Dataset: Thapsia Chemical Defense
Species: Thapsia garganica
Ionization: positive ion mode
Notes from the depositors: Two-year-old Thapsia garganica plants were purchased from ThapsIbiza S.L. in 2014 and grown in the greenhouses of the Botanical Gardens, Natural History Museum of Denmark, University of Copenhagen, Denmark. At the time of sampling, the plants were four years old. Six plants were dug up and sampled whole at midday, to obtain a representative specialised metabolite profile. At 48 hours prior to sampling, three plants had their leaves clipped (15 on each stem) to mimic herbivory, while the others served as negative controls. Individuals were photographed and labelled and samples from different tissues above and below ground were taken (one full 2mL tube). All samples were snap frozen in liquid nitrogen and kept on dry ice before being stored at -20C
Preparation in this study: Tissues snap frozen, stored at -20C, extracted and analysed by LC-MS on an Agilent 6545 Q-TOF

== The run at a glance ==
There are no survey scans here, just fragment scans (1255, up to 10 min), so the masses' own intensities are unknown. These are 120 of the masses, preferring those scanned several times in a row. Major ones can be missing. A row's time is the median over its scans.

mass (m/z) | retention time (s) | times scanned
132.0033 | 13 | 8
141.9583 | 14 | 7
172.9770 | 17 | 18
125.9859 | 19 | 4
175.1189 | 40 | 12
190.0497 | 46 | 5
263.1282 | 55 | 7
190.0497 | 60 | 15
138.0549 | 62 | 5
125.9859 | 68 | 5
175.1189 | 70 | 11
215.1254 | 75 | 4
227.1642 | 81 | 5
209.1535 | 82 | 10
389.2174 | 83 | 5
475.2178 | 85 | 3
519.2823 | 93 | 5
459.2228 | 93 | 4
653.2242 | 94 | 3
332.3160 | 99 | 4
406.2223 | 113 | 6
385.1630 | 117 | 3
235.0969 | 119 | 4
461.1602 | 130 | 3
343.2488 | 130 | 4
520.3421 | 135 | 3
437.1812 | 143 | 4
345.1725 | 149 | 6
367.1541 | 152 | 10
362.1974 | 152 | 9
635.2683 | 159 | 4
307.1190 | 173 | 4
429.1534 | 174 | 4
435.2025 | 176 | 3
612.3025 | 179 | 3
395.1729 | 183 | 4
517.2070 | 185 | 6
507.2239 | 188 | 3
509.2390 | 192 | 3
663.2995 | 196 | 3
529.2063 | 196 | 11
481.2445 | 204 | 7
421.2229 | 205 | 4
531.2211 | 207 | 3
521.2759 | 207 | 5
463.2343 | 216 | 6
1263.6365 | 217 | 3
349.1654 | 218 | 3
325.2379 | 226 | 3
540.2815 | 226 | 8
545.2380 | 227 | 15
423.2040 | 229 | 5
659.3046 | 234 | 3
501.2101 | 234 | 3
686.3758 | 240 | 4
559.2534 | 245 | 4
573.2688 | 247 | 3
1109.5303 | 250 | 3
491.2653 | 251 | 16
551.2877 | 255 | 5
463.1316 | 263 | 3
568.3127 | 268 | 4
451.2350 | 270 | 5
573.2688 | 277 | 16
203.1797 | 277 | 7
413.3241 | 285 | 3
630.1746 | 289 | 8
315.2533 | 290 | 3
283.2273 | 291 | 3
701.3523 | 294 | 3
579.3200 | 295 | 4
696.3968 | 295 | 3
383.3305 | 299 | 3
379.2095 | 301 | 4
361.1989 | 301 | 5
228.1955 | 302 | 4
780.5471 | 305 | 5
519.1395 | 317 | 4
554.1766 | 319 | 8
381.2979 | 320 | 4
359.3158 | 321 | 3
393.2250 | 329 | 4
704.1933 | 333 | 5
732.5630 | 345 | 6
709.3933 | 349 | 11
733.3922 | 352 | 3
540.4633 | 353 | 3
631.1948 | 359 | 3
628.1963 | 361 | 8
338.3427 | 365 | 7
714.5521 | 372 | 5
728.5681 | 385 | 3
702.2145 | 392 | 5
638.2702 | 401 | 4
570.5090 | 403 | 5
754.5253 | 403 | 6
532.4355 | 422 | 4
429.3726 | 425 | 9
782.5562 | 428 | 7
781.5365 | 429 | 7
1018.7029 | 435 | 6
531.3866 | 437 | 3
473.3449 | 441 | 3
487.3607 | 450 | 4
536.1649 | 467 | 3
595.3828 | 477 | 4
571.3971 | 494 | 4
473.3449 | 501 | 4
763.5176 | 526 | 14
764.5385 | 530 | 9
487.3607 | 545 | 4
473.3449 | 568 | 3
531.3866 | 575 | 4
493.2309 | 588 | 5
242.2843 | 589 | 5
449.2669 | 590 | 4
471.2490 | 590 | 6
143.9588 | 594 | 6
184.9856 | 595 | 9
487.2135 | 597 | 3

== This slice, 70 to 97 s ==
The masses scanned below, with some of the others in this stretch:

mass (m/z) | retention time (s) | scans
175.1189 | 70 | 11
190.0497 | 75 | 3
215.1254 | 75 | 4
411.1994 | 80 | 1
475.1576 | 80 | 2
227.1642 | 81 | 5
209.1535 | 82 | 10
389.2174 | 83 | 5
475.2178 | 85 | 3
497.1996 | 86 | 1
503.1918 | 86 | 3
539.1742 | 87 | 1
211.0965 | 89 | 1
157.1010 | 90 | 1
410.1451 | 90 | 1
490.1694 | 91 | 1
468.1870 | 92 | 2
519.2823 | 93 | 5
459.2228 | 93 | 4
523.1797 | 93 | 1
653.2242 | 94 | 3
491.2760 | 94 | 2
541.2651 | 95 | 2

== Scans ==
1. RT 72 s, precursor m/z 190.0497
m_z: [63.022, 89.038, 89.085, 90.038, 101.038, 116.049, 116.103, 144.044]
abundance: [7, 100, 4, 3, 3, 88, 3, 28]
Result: Neutral formula C10H7NO3 ([M+H]+); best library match Kynurenic acid, SMILES c1(=O)cc(C(=O)O)[nH]c2ccccc12. Belongs to Quinolines and derivatives.
Fragment ions:
  144.044: C9H6NO+ loss of CH2O2
  116.049: C8H6N+ loss of C2H2O3
  101.038: C8H5+ loss of C2H3NO3
  89.038: C7H5+
  63.022: C5H3+

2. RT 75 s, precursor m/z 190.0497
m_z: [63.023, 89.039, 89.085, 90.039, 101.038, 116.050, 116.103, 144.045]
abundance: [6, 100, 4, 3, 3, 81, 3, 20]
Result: Level 2: Kynurenic acid | C10H7NO3 | [M+H]+ | O=C(O)c1cc(=O)c2ccccc2[nH]1. Belongs to Organoheterocyclic compounds / Quinolines and derivatives.
Fragment ions:
  144.045: C9H6NO+ loss of CH2O2
  116.050: C8H6N+ loss of C2H2O3
  101.038: C8H5+ loss of C2H3NO3
  89.039: C7H5+
  63.023: C5H3+

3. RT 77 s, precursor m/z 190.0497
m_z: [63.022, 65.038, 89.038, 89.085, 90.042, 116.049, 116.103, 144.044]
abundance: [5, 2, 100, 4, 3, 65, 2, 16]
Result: C10H7NO3, seen as [M+H]+. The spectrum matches Kynurenic acid, O=C(O)c1cc(=O)c2ccccc2[nH]1 (MSI level 2). Belongs to Organoheterocyclic compounds > Quinolines and derivatives.
Fragment ions:
  144.044: C9H6NO+ loss of CH2O2
  116.049: C8H6N+ loss of C2H2O3
  89.038: C7H5+
  65.038: C5H5+
  63.022: C5H3+

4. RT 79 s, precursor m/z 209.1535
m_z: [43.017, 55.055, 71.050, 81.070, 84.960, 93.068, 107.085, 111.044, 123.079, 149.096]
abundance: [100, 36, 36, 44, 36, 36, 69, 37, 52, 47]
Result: Ion formula C13H21O2+; adduct and structure open.
Structure candidates for C13H20O2 [M+H]+, most likely first:
  21% CC1CC=C2C(C)(C)CC(=O)CC2(C)O1
  4% (3,7,7-trimethyl-2-bicyclo[4.1.0]hept-3-enyl)methyl acetate, CC(=O)OCC1C(C)=CCC2C1C2(C)C
  4% CC(=O)OCC=C1C2CCC(C2)C1(C)C
  71% none of these
Fragment ions:
  149.096: C10H13O+ loss of C3H8O
  111.044: C6H7O2+ loss of C7H14
  107.085: C8H11+
  81.070: C6H9+
  71.050: C4H7O+
  55.055: C4H7+
  43.017: C2H3O+

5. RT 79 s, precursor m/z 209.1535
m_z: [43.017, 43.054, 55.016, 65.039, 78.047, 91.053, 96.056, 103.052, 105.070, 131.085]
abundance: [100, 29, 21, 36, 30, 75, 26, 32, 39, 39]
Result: Ion formula C13H21O2+; adduct and structure open.
Fragment ions:
  131.085: C10H11+
  105.070: C8H9+
  91.053: C7H7+
  78.047: C6H6+•
  65.039: C5H5+
  43.054: C3H7+
  43.017: C2H3O+

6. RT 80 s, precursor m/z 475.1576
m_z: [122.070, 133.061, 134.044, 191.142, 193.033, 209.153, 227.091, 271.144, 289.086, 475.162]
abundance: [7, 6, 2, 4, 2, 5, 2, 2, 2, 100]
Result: Small ions: 122.070 C6H8N3+. No formula scored well. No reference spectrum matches.

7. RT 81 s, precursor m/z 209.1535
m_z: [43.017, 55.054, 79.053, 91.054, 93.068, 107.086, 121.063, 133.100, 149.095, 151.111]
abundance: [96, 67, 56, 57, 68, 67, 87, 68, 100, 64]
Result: Ion formula C13H21O2+; adduct and structure open.
Structure candidates for C13H20O2 [M+H]+, most likely first:
  10% CC(=O)C=CC12OC1(C)CCCC2(C)C
  7% 2,5,5,8a-tetramethyl-7,8-dihydro-6H-chromen-3-one, CC1OC2(C)CCCC(C)(C)C2=CC1=O
  5% CC1CC=C2C(C)(C)CC(=O)CC2(C)O1
  78% none of these
Fragment ions:
  151.111: C10H15O+ loss of C3H6O
  149.095: C10H13O+ loss of C3H8O
  133.100: C10H13+ loss of C3H8O2
  107.086: C8H11+
  91.054: C7H7+
  79.053: C6H7+
  55.054: C4H7+
  43.017: C2H3O+

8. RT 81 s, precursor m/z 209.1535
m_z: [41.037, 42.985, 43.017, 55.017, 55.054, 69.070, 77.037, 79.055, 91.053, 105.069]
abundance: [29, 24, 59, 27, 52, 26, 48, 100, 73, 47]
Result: Ion formula C13H21O2+; adduct and structure open.
Fragment ions:
  105.069: C8H9+
  91.053: C7H7+
  79.055: C6H7+
  69.070: C5H9+
  55.054: C4H7+
  55.017: C3H3O+
  43.017: C2H3O+

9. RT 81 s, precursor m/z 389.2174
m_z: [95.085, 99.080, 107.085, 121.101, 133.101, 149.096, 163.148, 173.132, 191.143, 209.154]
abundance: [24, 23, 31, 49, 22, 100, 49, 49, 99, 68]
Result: Likely formula C19H32O8 ([M+H]+, ion C19H33O8+). Likely class: Fatty Acyls.
Fragment ions:
  209.154: C13H21O2+
  191.143: C13H19O+
  173.132: C13H17+
  163.148: C12H19+
  149.096: C10H13O+
  133.101: C10H13+
  121.101: C9H13+
  107.085: C8H11+
  99.080: C6H11O+
  95.085: C7H11+

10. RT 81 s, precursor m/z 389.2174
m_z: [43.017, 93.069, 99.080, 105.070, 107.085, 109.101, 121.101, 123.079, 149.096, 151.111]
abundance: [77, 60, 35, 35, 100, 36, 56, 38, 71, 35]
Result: Likely formula C19H32O8 ([M+H]+, ion C19H33O8+). Likely class: Fatty Acyls.
Fragment ions:
  151.111: C10H15O+
  149.096: C10H13O+
  123.079: C8H11O+
  121.101: C9H13+
  109.101: C8H13+
  107.085: C8H11+
  105.070: C8H9+
  99.080: C6H11O+
  93.069: C7H9+
  43.017: C2H3O+

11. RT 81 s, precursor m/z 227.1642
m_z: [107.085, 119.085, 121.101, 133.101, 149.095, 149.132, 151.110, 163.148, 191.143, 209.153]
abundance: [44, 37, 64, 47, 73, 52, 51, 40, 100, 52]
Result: Likely formula C13H22O3 ([M+H]+, ion C13H23O3+).
Fragment ions:
  209.153: C13H21O2+ loss of H2O
  191.143: C13H19O+ loss of 2 H2O
  163.148: C12H19+ loss of CH2O2 + H2O
  149.132: C11H17+ loss of C2H6O3
  149.095: C10H13O+
  133.101: C10H13+
  121.101: C9H13+
  119.085: C9H11+
  107.085: C8H11+

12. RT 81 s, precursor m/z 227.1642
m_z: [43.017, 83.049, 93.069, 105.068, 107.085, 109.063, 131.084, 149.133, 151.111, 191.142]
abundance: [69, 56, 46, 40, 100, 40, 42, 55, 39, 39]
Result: Ion formula C13H23O3+; adduct and structure open.
Fragment ions:
  191.142: C13H19O+ loss of 2 H2O
  151.111: C10H15O+ loss of C3H8O2
  149.133: C11H17+ loss of C2H6O3
  131.084: C10H11+
  107.085: C8H11+
  83.049: C5H7O+
  43.017: C2H3O+

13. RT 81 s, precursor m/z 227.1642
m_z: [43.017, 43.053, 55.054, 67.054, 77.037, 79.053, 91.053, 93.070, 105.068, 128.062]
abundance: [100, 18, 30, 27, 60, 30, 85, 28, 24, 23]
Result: Ion formula C13H23O3+; adduct and structure open.
Fragment ions:
  93.070: C7H9+
  91.053: C7H7+
  79.053: C6H7+
  67.054: C5H7+
  55.054: C4H7+
  43.017: C2H3O+

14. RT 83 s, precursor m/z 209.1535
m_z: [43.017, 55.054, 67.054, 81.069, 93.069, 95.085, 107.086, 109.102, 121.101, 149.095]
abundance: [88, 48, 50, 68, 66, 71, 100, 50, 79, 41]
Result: Ion formula C13H21O2+; adduct and structure open.
Fragment ions:
  149.095: C10H13O+ loss of C3H8O
  121.101: C9H13+ loss of C4H8O2
  107.086: C8H11+
  95.085: C7H11+
  93.069: C7H9+
  81.069: C6H9+
  67.054: C5H7+
  55.054: C4H7+
  43.017: C2H3O+

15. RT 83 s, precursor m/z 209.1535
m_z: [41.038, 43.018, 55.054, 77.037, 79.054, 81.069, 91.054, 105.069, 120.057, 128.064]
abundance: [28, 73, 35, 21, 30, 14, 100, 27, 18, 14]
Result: Likely formula C13H20O2 ([M+H]+, ion C13H21O2+).
Fragment ions:
  120.057: C8H8O+•
  105.069: C8H9+
  91.054: C7H7+
  81.069: C6H9+
  79.054: C6H7+
  55.054: C4H7+
  43.018: C2H3O+
  41.038: C3H5+

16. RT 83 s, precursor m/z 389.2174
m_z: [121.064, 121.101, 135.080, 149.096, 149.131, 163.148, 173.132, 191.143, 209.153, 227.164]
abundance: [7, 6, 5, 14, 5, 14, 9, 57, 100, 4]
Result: Likely formula C19H32O8 ([M+H]+, ion C19H33O8+). Likely class: Fatty Acyls.
Fragment ions:
  227.164: C13H23O3+
  209.153: C13H21O2+
  191.143: C13H19O+
  173.132: C13H17+
  163.148: C12H19+
  149.131: C11H17+
  149.096: C10H13O+
  135.080: C9H11O+
  121.101: C9H13+
  121.064: C8H9O+

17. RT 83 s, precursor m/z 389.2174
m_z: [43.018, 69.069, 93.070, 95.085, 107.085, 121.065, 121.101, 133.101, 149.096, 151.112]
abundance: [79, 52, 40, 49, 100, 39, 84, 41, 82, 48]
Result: Likely formula C19H32O8 ([M+H]+, ion C19H33O8+).
Fragment ions:
  151.112: C10H15O+
  149.096: C10H13O+
  133.101: C10H13+
  121.101: C9H13+
  121.065: C8H9O+
  107.085: C8H11+
  95.085: C7H11+
  93.070: C7H9+
  69.069: C5H9+
  43.018: C2H3O+

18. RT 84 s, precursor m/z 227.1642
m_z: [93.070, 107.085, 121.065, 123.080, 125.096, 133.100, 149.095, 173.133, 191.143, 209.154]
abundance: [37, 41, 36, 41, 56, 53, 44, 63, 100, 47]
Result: Ion formula C13H23O3+; adduct and structure open.
Fragment ions:
  209.154: C13H21O2+ loss of H2O
  191.143: C13H19O+ loss of 2 H2O
  173.133: C13H17+ loss of 3 H2O
  149.095: C10H13O+
  133.100: C10H13+
  125.096: C8H13O+
  123.080: C8H11O+
  121.065: C8H9O+
  107.085: C8H11+
  93.070: C7H9+

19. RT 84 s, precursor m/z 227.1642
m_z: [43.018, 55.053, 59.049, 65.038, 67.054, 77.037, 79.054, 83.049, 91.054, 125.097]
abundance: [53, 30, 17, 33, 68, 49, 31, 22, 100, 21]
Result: Likely formula C13H22O3 ([M+H]+, ion C13H23O3+).
Fragment ions:
  91.054: C7H7+
  83.049: C5H7O+
  79.054: C6H7+
  67.054: C5H7+
  65.038: C5H5+
  59.049: C3H7O+
  55.053: C4H7+
  43.018: C2H3O+

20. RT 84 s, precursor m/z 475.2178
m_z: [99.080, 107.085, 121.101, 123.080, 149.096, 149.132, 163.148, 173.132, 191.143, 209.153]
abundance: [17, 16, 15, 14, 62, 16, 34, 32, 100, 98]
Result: Ion formula C22H35O11+; adduct and structure open.
Fragment ions:
  209.153: C13H21O2+
  191.143: C13H19O+
  173.132: C13H17+
  163.148: C12H19+
  149.132: C11H17+
  149.096: C10H13O+
  123.080: C8H11O+
  121.101: C9H13+
  107.085: C8H11+
  99.080: C6H11O+

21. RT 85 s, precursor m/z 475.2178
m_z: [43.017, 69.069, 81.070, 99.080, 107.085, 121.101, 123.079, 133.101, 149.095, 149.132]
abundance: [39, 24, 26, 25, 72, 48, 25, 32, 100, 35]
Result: Ion formula C22H35O11+; adduct and structure open.
Fragment ions:
  149.132: C11H17+
  149.095: C10H13O+
  133.101: C10H13+
  123.079: C8H11O+
  121.101: C9H13+
  107.085: C8H11+
  99.080: C6H11O+
  81.070: C6H9+
  69.069: C5H9+
  43.017: C2H3O+

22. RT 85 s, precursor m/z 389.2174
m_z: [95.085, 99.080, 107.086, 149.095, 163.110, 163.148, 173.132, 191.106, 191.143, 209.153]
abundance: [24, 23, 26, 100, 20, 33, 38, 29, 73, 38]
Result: Likely formula C19H32O8 ([M+H]+, ion C19H33O8+). Likely class: Fatty Acyls.
Fragment ions:
  209.153: C13H21O2+
  191.143: C13H19O+
  191.106: C12H15O2+
  173.132: C13H17+
  163.148: C12H19+
  149.095: C10H13O+
  107.086: C8H11+
  99.080: C6H11O+
  95.085: C7H11+

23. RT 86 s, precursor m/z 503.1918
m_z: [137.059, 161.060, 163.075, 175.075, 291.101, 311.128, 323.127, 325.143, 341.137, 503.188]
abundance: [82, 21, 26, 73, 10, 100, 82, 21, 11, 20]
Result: Ion formula C26H31O10+; adduct and structure open.
Fragment ions:
  503.188: precursor
  341.137: C20H21O5+
  325.143: C20H21O4+
  323.127: C20H19O4+
  311.128: C19H19O4+
  291.101: C19H15O3+
  175.075: C11H11O2+
  163.075: C10H11O2+
  137.059: C8H9O2+

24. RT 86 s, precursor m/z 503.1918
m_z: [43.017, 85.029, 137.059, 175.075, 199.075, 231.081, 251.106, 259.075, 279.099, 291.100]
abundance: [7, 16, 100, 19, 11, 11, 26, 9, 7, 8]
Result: Ion formula C26H31O10+; adduct and structure open. Likely class: 2-arylbenzofuran flavonoids.
Fragment ions:
  291.100: C19H15O3+
  259.075: C18H11O2+
  251.106: C17H15O2+
  231.081: C17H11O+
  199.075: C13H11O2+
  175.075: C11H11O2+
  137.059: C8H9O2+
  85.029: C4H5O2+
  43.017: C2H3O+

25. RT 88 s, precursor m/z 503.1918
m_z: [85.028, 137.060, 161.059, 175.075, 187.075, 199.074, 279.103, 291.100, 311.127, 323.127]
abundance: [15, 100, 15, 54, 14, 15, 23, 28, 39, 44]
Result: Ion formula C26H31O10+; adduct and structure open.
Fragment ions:
  323.127: C20H19O4+
  311.127: C19H19O4+
  291.100: C19H15O3+
  199.074: C13H11O2+
  187.075: C12H11O2+
  175.075: C11H11O2+
  161.059: C10H9O2+
  137.060: C8H9O2+
  85.028: C4H5O2+

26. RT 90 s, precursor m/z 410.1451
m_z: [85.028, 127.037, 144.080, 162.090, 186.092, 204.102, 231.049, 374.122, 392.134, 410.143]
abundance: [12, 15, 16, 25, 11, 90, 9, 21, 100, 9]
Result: Likely formula C19H23NO9 ([M+H]+, ion C19H24NO9+).
Structure candidates for C19H23NO9 [M+H]+, most likely first:
  15% O=C(O)CC(=O)OCC1OC(n2cc(CCO)c3ccccc32)C(O)C(O)C1O (in silico)
  85% none of these
Fragment ions:
  410.143: precursor
  392.134: C19H22NO8+ loss of H2O
  374.122: C19H20NO7+ loss of 2 H2O
  231.049: C9H11O7+
  204.102: C12H14NO2+
  162.090: C10H12NO+
  144.080: C10H10N+
  85.028: C4H5O2+

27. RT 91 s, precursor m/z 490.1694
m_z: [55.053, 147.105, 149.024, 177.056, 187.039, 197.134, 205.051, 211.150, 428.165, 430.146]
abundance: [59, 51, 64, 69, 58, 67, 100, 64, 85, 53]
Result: Likely formula C22H29NO10 ([M+Na]+, ion C22H29NNaO10+). Another ion of the same compound would help confirm this.
Fragment ions:
  430.146: C20H25NNaO8+ loss of C2H4O2
  428.165: C21H27NNaO7+ loss of CH2O3
  187.039: C11H7O3+
  177.056: C13H7N+•
  149.024: C8H5O3+

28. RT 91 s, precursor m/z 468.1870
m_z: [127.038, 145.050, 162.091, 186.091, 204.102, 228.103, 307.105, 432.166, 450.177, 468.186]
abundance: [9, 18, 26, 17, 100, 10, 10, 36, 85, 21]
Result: Elutes with scan 27, and together they fit one molecule, C22H29NO10, as [M+Na]+ there and [M+H]+ here. The ion is then C22H30NO10+.
Structure candidates for C22H29NO10 [M+H]+, most likely first:
  22% CC(O)(CC(=O)O)CC(=O)OCC1OC(OCCc2c[nH]c3ccccc23)C(O)C(O)C1O (in silico)
  78% none of these
Fragment ions:
  468.186: precursor
  450.177: C22H28NO9+ loss of H2O
  432.166: C22H26NO8+ loss of 2 H2O
  307.105: C15H17NO6+•
  204.102: C12H14NO2+
  186.091: C12H12NO+
  162.091: C10H12NO+
  145.050: C6H9O4+
  127.038: C6H7O3+

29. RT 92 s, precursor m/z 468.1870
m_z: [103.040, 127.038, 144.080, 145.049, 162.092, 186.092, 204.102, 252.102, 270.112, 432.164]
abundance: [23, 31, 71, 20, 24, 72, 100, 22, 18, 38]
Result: Elutes with scan 27, and together they fit one molecule, C22H29NO10, as [M+Na]+ there and [M+H]+ here. So this ion is probably C22H30NO10+.
Structure candidates for C22H29NO10 [M+H]+, most likely first:
  11% CC(O)(CC(=O)O)CC(=O)OCC1OC(OCCc2c[nH]c3ccccc23)C(O)C(O)C1O (in silico)
  89% none of these
Fragment ions:
  432.164: C22H26NO8+ loss of 2 H2O
  270.112: C16H16NO3+
  252.102: C16H14NO2+
  204.102: C12H14NO2+
  162.092: C10H12NO+
  145.049: C6H9O4+
  144.080: C10H10N+
  127.038: C6H7O3+
  103.040: C4H7O3+

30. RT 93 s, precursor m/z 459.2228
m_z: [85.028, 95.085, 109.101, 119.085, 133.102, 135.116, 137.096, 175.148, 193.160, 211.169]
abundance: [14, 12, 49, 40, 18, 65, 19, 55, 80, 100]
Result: Tentatively CC1=CC(=O)CC(C)(C)C1CCC(C)OC1OC(COC(=O)CC(=O)O)C(O)C(O)C1O or a related isomer (C22H34O10, [M+H]+). Likely class: Fatty Acyls.
Fragment ions:
  211.169: C13H23O2+
  175.148: C13H19+
  137.096: C9H13O+
  135.116: C10H15+
  119.085: C9H11+
  109.101: C8H13+
  95.085: C7H11+
  85.028: C4H5O2+

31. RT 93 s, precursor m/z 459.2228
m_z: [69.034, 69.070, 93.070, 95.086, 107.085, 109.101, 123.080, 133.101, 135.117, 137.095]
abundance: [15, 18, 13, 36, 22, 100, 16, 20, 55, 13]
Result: Tentatively CC1=CC(=O)CC(C)(C)C1CCC(C)OC1OC(COC(=O)CC(=O)O)C(O)C(O)C1O or a related isomer (C22H34O10, [M+H]+). Likely class: Fatty Acyls.
Structure candidates for C22H34O10 [M+H]+, most likely first:
  38% CC1=CC(=O)CC(C)(C)C1CCC(C)OC1OC(COC(=O)CC(=O)O)C(O)C(O)C1O
  62% none of these
Fragment ions:
  137.095: C9H13O+
  135.117: C10H15+
  133.101: C10H13+
  123.080: C8H11O+
  109.101: C8H13+
  107.085: C8H11+
  95.086: C7H11+
  93.070: C7H9+
  69.070: C5H9+
  69.034: C4H5O+

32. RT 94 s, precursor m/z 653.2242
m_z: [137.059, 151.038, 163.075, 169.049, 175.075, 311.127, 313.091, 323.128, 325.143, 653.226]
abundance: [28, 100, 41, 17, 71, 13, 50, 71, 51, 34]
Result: Likely formula C34H38O14 ([M+H-H2O]+, ion C34H37O13+). This scan alone may not settle the call.
Structure candidates for C34H38O14 [M+H-H2O]+, most likely first:
  25% COc1cc(C(=O)OCC2OC(Oc3ccc(C4OCC5C(c6ccc(O)c(OC)c6)OCC45)cc3OC)C(O)C(O)C2O)ccc1O
  75% none of these
Fragment ions:
  653.226: precursor
  325.143: C20H21O4+
  323.128: C20H19O4+
  313.091: C14H17O8+
  311.127: C19H19O4+
  175.075: C11H11O2+
  169.049: C8H9O4+
  163.075: C10H11O2+
  151.038: C8H7O3+
  137.059: C8H9O2+

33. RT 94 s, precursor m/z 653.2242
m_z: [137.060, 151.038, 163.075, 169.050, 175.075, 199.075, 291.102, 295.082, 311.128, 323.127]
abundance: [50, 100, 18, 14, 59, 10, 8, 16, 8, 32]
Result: Likely formula C34H38O14 ([M+H-H2O]+, ion C34H37O13+). This scan alone may not settle the call.
Structure candidates for C34H38O14 [M+H-H2O]+, most likely first:
  25% COc1cc(C(=O)OCC2OC(Oc3ccc(C4OCC5C(c6ccc(O)c(OC)c6)OCC45)cc3OC)C(O)C(O)C2O)ccc1O
  75% none of these
Fragment ions:
  323.127: C20H19O4+
  311.128: C19H19O4+
  295.082: C14H15O7+
  291.102: C19H15O3+
  199.075: C13H11O2+
  175.075: C11H11O2+
  163.075: C10H11O2+
  151.038: C8H7O3+
  137.060: C8H9O2+

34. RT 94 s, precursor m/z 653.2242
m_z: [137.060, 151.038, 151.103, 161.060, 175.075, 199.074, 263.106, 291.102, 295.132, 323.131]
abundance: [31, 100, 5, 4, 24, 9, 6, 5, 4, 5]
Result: Tentative composition C34H37O13+.
Fragment ions:
  323.131: C13H23O9+
  295.132: C19H19O3+
  291.102: C19H15O3+
  263.106: C18H15O2+
  199.074: C13H11O2+
  175.075: C11H11O2+
  151.038: C8H7O3+
  137.060: C8H9O2+

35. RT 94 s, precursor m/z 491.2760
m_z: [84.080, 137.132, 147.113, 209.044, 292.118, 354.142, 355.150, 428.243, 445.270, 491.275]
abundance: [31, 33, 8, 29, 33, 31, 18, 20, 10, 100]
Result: Mass differences fit CH2O2 to 445.270. Ranked ion formulas (unconfirmed): C26H39N2O7+, score 0.86. Top candidate: [M+H]+ of C26H38N2O7. Assuming C26H39N2O7+: peaks explained: 445.270 C25H37N2O5+, 428.243 C25H34NO5+, 355.150 C16H23N2O7+, 292.118 C15H18NO5+, 209.044 C10H9O5+, 147.113 C6H15N2O2+, 137.132 C10H17+, 84.080 C5H10N+. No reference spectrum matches.

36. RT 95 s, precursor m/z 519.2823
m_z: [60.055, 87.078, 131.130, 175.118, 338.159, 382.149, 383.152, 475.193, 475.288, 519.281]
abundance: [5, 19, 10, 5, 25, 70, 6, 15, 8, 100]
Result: Ranked ion formulas (unconfirmed): C26H39N4O7+, score 0.26. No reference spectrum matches.

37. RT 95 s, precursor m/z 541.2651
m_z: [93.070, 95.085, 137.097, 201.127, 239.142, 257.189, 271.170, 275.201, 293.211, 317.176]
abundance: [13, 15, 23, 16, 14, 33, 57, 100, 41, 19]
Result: Tentative composition C27H41O11+.
Fragment ions:
  317.176: C19H25O4+
  293.211: C18H29O3+
  275.201: C18H27O2+
  271.170: C18H23O2+
  257.189: C18H25O+
  239.142: C17H19O+
  201.127: C14H17O+
  137.097: C9H13O+
  95.085: C7H11+
  93.070: C7H9+

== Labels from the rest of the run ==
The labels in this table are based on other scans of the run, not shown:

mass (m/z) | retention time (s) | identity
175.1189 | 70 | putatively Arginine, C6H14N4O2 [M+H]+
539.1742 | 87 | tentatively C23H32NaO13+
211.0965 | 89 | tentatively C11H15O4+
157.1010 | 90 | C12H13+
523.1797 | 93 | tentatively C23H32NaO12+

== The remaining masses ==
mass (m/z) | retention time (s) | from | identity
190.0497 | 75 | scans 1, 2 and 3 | putatively Kynurenic acid, C10H7NO3 [M+H]+
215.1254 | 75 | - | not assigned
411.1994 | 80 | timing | probably [M+Na]+ of the molecule that gives 389.2174 (C19H32O8)
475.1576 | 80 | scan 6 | not assigned
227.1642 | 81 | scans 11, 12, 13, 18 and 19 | probably C13H22O3 [M+H]+
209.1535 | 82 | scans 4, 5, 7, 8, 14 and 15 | probably C13H20O2 [M+H]+
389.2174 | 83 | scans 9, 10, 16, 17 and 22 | probably C19H32O8 [M+H]+
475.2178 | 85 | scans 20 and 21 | C22H35O11+
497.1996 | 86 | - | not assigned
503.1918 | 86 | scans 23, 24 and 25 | C26H31O10+
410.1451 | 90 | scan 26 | probably C19H23NO9 [M+H]+
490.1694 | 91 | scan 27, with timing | probably [M+Na]+ of the molecule that gives 468.1870 (C22H29NO10)
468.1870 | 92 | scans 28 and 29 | probably C22H29NO10 [M+H]+
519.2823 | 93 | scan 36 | not assigned
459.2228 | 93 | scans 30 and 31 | tentatively CC1=CC(=O)CC(C)(C)C1CCC(C)OC1OC(COC(=O)CC(=O)O)C(O)C(O)C1O or an isomer, C22H34O10 [M+H]+
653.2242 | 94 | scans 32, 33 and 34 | probably C34H38O14 [M+H-H2O]+
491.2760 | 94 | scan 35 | not assigned
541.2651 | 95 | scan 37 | tentatively C27H41O11+

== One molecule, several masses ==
- At 83 s, 2 masses probably come from one molecule, C19H32O8: 389.2174 [M+H]+ and 411.1994 [M+Na]+.
- At 92 s, 2 masses probably come from one molecule, C22H29NO10: 468.1870 [M+H]+ and 490.1694 [M+Na]+.